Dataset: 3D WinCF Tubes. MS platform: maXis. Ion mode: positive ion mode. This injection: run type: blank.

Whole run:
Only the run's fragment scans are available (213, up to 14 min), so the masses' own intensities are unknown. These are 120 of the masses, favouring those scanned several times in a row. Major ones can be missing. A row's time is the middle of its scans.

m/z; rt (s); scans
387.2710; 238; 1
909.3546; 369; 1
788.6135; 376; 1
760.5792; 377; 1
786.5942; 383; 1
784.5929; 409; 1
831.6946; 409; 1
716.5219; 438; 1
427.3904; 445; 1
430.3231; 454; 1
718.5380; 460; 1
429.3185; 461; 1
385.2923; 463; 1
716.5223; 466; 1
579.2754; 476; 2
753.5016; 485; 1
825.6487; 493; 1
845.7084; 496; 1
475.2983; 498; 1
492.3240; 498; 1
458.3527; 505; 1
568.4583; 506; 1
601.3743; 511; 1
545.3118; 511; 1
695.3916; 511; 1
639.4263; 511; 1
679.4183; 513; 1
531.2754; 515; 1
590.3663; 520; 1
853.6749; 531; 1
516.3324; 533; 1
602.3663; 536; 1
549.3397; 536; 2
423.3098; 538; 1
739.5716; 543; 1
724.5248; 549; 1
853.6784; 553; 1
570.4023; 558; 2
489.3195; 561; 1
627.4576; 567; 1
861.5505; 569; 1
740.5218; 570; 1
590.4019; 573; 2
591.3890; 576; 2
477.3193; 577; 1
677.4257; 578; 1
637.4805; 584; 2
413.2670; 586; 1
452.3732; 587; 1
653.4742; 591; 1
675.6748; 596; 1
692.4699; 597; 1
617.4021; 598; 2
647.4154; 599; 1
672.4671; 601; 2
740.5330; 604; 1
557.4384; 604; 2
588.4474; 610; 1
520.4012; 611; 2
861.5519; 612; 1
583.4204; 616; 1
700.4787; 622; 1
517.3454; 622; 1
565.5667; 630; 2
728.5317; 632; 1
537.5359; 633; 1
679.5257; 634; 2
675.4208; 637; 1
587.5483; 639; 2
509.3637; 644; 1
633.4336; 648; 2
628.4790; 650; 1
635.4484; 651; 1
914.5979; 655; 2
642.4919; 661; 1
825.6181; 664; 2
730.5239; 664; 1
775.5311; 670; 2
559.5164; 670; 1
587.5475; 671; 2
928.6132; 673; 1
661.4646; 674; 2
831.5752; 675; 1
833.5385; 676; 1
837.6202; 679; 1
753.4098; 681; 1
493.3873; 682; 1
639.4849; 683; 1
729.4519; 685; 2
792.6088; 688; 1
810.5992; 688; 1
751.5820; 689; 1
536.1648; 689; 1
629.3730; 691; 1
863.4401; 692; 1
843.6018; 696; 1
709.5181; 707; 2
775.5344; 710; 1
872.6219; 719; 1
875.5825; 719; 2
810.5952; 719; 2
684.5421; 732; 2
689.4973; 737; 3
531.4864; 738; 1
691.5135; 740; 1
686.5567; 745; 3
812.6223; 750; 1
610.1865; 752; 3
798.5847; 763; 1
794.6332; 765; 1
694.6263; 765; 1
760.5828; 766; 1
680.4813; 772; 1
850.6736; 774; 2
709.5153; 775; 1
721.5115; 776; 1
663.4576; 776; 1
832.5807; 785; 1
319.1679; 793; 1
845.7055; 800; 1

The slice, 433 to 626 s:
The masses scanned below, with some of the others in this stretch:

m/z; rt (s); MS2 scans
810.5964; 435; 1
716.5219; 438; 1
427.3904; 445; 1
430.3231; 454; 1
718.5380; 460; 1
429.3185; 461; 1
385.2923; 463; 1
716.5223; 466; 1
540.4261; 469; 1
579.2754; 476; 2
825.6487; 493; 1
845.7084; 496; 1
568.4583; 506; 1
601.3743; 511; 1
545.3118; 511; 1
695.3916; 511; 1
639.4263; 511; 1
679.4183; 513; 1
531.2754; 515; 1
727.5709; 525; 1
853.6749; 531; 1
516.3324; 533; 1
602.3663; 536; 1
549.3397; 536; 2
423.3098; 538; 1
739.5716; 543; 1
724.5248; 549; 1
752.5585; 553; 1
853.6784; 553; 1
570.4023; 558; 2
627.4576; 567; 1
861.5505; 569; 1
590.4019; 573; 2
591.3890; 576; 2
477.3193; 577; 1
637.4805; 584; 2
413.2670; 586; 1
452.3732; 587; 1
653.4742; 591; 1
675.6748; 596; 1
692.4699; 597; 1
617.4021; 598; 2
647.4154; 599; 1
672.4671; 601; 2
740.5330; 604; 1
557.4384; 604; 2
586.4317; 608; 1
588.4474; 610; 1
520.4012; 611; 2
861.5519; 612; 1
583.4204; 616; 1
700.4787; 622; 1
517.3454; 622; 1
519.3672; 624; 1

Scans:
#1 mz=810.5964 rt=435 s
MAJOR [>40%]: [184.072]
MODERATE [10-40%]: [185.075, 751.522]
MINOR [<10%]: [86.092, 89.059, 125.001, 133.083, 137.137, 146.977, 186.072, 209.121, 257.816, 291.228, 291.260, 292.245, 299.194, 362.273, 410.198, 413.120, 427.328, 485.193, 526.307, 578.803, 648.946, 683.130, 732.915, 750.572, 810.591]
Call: Probably PC 38:4, C46H84NO8P, as [M+H]+.
Peak assignments:
  292.245 C15H34NO4+
  750.572 C44H81NO6P+ (C2H4O2 lost)
  751.522 C43H76O8P+ (C3H9N lost)
  810.591 C46H85NO8P+ (precursor)

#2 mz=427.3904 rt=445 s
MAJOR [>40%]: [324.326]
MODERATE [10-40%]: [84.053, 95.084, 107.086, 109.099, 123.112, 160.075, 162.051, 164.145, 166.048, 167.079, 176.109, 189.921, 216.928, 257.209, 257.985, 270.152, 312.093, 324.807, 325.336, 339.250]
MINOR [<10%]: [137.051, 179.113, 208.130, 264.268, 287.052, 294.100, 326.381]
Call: Ion formula probably C25H51N2O3+.

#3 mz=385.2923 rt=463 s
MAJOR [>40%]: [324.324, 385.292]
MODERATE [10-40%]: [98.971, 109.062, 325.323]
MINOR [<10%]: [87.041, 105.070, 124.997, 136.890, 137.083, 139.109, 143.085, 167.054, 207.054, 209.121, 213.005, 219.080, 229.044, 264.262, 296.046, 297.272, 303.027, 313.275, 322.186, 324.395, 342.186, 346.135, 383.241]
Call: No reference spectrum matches. No formula scored well. Fragments with one fitting formula: 143.085 C11H11+, 105.070 C8H9+.

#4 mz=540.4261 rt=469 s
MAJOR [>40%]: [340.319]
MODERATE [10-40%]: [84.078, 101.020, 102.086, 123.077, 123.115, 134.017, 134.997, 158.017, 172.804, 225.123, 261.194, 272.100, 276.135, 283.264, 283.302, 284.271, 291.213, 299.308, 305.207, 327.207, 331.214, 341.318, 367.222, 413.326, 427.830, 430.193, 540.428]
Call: Ion formula probably C31H58NO6+. A better scan would help confirm this.

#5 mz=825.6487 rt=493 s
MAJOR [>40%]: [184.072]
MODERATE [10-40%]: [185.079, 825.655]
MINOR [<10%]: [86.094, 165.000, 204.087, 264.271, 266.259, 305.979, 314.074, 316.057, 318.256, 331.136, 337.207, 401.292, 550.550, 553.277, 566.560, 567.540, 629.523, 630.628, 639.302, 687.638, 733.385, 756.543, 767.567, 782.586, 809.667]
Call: C47H90N2O7P+; most likely C47H86NO7P as [M+NH4]+. No structure assigned.
Peak assignments:
  185.079 C9H13O4+
  767.567 C43H80N2O7P+ (C4H10 lost)

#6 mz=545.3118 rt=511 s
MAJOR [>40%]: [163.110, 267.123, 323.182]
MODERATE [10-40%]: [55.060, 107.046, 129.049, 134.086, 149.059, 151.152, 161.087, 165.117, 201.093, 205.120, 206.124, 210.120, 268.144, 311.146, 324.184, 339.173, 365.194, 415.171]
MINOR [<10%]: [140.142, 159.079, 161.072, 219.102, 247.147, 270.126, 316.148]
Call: Ion formula probably C31H45O8+.
Peak assignments:
  149.059 C9H9O2+
  159.079 C11H11O+
  205.120 C13H17O2+
  219.102 C13H15O3+
  247.147 C19H19+
  267.123 C14H19O5+
  311.146 C16H23O6+
  323.182 C18H27O5+
  365.194 C20H29O6+
  415.171 C23H27O7+
Candidates for C31H44O8 [M+H]+, with the chance of each:
  CC(C)(C)c1cc(CCC(=O)OCC(CO)(CO)COC(=O)CCc2ccc(O)c(C(C)(C)C)c2)ccc1O (38%)
  other (62%)

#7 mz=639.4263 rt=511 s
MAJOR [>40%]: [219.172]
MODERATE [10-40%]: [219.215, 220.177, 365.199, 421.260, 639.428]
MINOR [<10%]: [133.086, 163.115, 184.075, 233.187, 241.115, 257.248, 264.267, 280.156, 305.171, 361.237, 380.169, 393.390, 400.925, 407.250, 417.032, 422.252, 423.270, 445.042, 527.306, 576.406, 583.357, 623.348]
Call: Ion formula probably C39H59O7+. Another ion of the same compound would help confirm this.
Peak assignments:
  219.172 C15H23O+
  257.248 C16H33O2+
  305.171 C18H25O4+
  361.237 C22H33O4+
  421.260 C24H37O6+
  423.270 C24H39O6+
  583.357 C35H51O7+ (C4H8 lost)
  639.428 C39H59O7+ (precursor)

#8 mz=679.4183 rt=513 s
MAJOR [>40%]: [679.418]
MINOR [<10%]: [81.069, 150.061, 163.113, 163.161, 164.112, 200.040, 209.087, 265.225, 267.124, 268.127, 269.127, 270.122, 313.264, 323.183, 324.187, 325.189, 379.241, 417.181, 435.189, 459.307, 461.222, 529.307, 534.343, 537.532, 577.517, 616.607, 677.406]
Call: Ion formula probably C39H60NaO8+. Another ion of the same compound would help confirm this.

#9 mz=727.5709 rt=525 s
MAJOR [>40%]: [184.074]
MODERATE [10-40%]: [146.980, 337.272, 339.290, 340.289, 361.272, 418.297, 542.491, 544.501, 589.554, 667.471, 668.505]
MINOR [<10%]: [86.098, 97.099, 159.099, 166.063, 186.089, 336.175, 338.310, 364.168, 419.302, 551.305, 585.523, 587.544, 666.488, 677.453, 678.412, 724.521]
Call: Tentatively the lipid SM 36:3;O2 (C41H79N2O6P, [M+H]+). A better scan would help confirm this.
Peak assignments:
  186.089 C5H17NO4P+
  337.272 C21H37O3+
  361.272 C23H37O3+
  542.491 C36H64NO2+
  668.505 C38H71NO6P+ (C3H9N lost)

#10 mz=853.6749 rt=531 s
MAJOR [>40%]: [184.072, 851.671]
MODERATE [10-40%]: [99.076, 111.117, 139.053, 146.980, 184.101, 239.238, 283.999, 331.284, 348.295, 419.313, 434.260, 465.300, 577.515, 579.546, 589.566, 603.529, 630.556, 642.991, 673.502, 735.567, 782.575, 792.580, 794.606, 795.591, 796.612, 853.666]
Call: Ion formula probably C49H94N2O7P+.
Peak assignments:
  111.117 C8H15+
  239.238 C16H31O+
  630.556 C37H77NO4P+
  735.567 C44H80O6P+
  794.606 C46H85NO7P+ (C3H9N lost)
  795.591 C45H84N2O7P+ (C4H10 lost)
  796.612 C46H87NO7P+ (C3H7N lost)

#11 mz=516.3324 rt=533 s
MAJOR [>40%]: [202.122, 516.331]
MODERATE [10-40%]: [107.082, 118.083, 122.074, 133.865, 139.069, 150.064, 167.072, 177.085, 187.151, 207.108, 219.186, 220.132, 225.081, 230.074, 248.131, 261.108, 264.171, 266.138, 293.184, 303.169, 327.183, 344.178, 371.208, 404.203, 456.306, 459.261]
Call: C28H47NNaO6+; most likely C28H47NO6 as [M+Na]+. No structure assigned. A better scan would help confirm this.
Peak assignments:
  202.122 C13H16NO+
  220.132 C13H18NO2+
  261.108 C13H18NaO4+
  264.171 C17H23NNa+
  293.184 C19H26NaO+
  404.203 C20H31NNaO6+
  456.306 C26H43NNaO4+ (C2H4O2 lost)
  516.331 C28H47NNaO6+ (precursor)

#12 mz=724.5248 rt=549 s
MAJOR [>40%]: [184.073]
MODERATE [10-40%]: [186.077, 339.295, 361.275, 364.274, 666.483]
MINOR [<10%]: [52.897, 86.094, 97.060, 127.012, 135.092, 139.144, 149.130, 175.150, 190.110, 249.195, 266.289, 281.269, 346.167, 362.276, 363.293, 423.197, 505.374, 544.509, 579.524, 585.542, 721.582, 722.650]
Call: Ion formula probably C41H75NO7P+.
Peak assignments:
  544.509 C36H66NO2+
  666.483 C38H69NO6P+ (C3H6O lost)

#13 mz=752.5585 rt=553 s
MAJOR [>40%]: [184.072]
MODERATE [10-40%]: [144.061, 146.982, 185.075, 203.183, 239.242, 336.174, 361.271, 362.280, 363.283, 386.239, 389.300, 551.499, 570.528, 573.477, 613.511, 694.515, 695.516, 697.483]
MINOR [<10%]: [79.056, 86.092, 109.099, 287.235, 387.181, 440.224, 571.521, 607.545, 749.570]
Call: Ion formula probably C43H79NO7P+. Likely class: Glycerophospholipids.
Peak assignments:
  109.099 C8H13+
  287.235 C20H31O+
  361.271 C23H37O3+
  389.300 C25H41O3+
  551.499 C35H67O4+
  694.515 C40H73NO6P+ (C3H6O lost)

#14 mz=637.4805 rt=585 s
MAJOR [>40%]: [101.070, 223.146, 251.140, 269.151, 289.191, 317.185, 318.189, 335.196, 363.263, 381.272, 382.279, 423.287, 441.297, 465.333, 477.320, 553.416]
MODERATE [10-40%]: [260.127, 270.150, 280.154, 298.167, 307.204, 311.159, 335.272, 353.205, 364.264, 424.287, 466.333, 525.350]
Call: Ion formula probably C36H65N2O7+. Another ion of the same compound would help confirm this.
Peak assignments:
  101.070 C4H9N2O+
  223.146 C17H19+
  251.140 C13H19N2O3+
  260.127 C15H18NO3+
  270.150 C17H20NO2+
  280.154 C15H22NO4+
  289.191 C17H25N2O2+
  307.204 C22H27O+
  311.159 C15H23N2O5+
  317.185 C18H25N2O3+
  335.196 C18H27N2O4+
  335.272 C25H35+
  353.205 C18H29N2O5+
  363.263 C21H35N2O3+
  381.272 C21H37N2O4+
  382.279 C18H40NO7+
  423.287 C23H39N2O5+
  441.297 C23H41N2O6+
  465.333 C26H45N2O5+
  477.320 C28H45O6+
  525.350 C28H49N2O7+
  553.416 C31H57N2O6+ (C5H8O lost)

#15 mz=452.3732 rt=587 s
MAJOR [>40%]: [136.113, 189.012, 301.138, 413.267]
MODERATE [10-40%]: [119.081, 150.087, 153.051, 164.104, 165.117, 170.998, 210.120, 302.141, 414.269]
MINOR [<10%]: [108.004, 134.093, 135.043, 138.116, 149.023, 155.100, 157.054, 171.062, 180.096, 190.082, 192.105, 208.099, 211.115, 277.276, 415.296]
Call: Ion formula probably C27H50NO4+. Some main peaks are unassigned, so the spectrum may be mixed.

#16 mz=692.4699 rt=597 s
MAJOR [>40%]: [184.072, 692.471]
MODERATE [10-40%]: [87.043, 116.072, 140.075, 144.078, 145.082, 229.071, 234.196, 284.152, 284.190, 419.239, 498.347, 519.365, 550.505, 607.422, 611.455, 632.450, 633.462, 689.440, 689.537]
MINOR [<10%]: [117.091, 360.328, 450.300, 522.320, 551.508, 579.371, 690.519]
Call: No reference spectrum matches. No formula scored well. Mass differences fit C2H4O2 to 632.450. Fragments with one fitting formula: 117.091 C6H13O2+, 87.043 C4H7O2+.

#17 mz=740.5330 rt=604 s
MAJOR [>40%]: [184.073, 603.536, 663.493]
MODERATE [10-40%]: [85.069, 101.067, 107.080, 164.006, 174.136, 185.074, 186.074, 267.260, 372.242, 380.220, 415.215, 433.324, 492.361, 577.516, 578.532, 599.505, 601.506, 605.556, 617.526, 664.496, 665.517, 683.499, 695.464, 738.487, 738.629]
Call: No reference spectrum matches. No formula scored well. Fragments with one fitting formula: 107.080 C3H11N2O2+.

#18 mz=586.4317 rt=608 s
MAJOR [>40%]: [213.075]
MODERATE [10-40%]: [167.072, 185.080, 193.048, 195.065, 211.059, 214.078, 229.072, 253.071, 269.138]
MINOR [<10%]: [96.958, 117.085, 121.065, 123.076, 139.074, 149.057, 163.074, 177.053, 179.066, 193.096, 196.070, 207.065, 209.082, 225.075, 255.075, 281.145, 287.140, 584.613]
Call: Ion formula probably C32H60NO8+.
Peak assignments:
  121.065 C8H9O+
  139.074 C8H11O2+
  163.074 C10H11O2+
  185.080 C9H13O4+
  193.048 C10H9O4+
  195.065 C10H11O4+
  207.065 C11H11O4+
  211.059 C10H11O5+
  213.075 C10H13O5+
  225.075 C11H13O5+
  229.072 C10H13O6+
  253.071 C12H13O6+
  269.138 C14H21O5+
  287.140 C21H19O+

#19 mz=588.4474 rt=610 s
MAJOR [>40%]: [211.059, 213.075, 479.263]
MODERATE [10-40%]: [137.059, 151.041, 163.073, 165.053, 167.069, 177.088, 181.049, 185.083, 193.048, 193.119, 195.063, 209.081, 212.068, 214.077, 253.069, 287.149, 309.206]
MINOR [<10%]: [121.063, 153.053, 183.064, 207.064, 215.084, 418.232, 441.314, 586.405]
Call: C32H62NO8+; most likely C32H58O8 as [M+NH4]+. No structure assigned. Another ion of the same compound would help confirm this.
Peak assignments:
  121.063 C8H9O+
  137.059 C8H9O2+
  153.053 C8H9O3+
  165.053 C9H9O3+
  167.069 C9H11O3+
  181.049 C9H9O4+
  183.064 C9H11O4+
  193.048 C10H9O4+
  195.063 C10H11O4+
  207.064 C11H11O4+
  209.081 C11H13O4+
  211.059 C10H11O5+
  213.075 C10H13O5+
  215.084 C17H11+
  253.069 C12H13O6+
  287.149 C14H23O6+
  309.206 C18H29O4+

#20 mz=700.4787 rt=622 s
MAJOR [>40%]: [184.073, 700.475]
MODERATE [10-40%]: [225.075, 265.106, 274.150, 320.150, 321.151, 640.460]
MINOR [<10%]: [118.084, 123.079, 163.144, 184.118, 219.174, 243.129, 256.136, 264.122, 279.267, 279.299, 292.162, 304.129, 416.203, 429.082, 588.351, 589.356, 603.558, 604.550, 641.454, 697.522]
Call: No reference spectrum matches. No formula scored well. Mass differences fit C2H4O2 to 640.460.

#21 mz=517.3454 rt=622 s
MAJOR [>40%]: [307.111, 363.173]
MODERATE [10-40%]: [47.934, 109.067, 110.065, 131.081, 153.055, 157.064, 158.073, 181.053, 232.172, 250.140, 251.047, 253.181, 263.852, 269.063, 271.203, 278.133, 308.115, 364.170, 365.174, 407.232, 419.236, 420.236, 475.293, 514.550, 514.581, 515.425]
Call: C31H50O4P+; most likely C31H49O4P as [M+H]+. No structure assigned. Likely class: Organic phosphoric acids and derivatives. A better scan would help confirm this.
Peak assignments:
  157.064 C11H9O+
  271.203 C19H27O+
  307.111 C16H20O4P+
  363.173 C20H28O4P+
  407.232 C23H36O4P+
  419.236 C24H36O4P+ (C7H14 lost)
  475.293 C28H44O4P+ (C3H6 lost)
Candidates for C31H49O4P [M+H]+, with the chance of each:
  CC(C)OP(=O)(Oc1ccc(C(C)(C)C)cc1C(C)(C)C)Oc1ccc(C(C)(C)C)cc1C(C)(C)C (in silico) (11%)
  CCCOP(=O)(Oc1ccc(C(C)(C)C)cc1C(C)(C)C)Oc1ccc(C(C)(C)C)cc1C(C)(C)C (in silico) (5%)
  other (84%)

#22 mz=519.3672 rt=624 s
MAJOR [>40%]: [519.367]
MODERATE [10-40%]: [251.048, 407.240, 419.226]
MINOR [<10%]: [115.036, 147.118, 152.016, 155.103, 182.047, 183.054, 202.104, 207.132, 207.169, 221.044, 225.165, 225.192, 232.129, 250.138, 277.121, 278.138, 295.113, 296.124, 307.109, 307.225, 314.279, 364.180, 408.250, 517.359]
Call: Ion formula probably C29H52NaO6+. A better scan would help confirm this.

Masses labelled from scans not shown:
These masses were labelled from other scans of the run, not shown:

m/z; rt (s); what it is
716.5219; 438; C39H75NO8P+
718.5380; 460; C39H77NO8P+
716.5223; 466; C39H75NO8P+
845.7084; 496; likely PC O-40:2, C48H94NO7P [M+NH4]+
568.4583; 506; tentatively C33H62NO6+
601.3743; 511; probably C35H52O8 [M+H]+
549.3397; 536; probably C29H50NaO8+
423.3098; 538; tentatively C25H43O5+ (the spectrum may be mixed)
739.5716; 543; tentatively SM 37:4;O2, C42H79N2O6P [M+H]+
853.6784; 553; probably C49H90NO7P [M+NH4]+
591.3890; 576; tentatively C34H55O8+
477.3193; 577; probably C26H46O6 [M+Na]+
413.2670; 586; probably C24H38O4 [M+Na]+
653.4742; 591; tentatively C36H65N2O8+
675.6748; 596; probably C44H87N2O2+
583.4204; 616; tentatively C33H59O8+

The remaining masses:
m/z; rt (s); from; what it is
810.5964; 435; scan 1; likely PC 38:4, C46H84NO8P [M+H]+
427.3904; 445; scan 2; tentatively C25H51N2O3+
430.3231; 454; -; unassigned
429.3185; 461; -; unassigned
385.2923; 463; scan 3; unassigned
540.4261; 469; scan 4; tentatively C31H58NO6+
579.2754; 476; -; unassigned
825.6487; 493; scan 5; probably C47H86NO7P [M+NH4]+
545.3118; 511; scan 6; tentatively C31H45O8+
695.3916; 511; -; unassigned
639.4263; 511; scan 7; tentatively C39H59O7+
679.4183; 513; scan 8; tentatively C39H60NaO8+
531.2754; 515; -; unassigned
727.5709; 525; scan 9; tentatively SM 36:3;O2, C41H79N2O6P [M+H]+
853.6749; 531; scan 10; tentatively C49H94N2O7P+
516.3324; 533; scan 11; probably C28H47NO6 [M+Na]+
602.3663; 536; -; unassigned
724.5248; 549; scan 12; tentatively C41H75NO7P+
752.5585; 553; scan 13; tentatively C43H79NO7P+
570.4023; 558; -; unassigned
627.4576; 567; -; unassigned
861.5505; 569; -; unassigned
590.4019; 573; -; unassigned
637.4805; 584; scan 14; tentatively C36H65N2O7+
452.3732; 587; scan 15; tentatively C27H50NO4+ (the spectrum may be mixed)
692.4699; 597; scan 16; unassigned
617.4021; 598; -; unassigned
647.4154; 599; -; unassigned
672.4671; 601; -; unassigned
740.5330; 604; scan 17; unassigned
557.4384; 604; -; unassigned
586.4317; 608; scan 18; tentatively C32H60NO8+
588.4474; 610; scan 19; probably C32H58O8 [M+NH4]+
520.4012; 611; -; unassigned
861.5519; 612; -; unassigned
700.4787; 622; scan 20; unassigned
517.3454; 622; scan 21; probably C31H49O4P [M+H]+
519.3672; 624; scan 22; tentatively C29H52NaO6+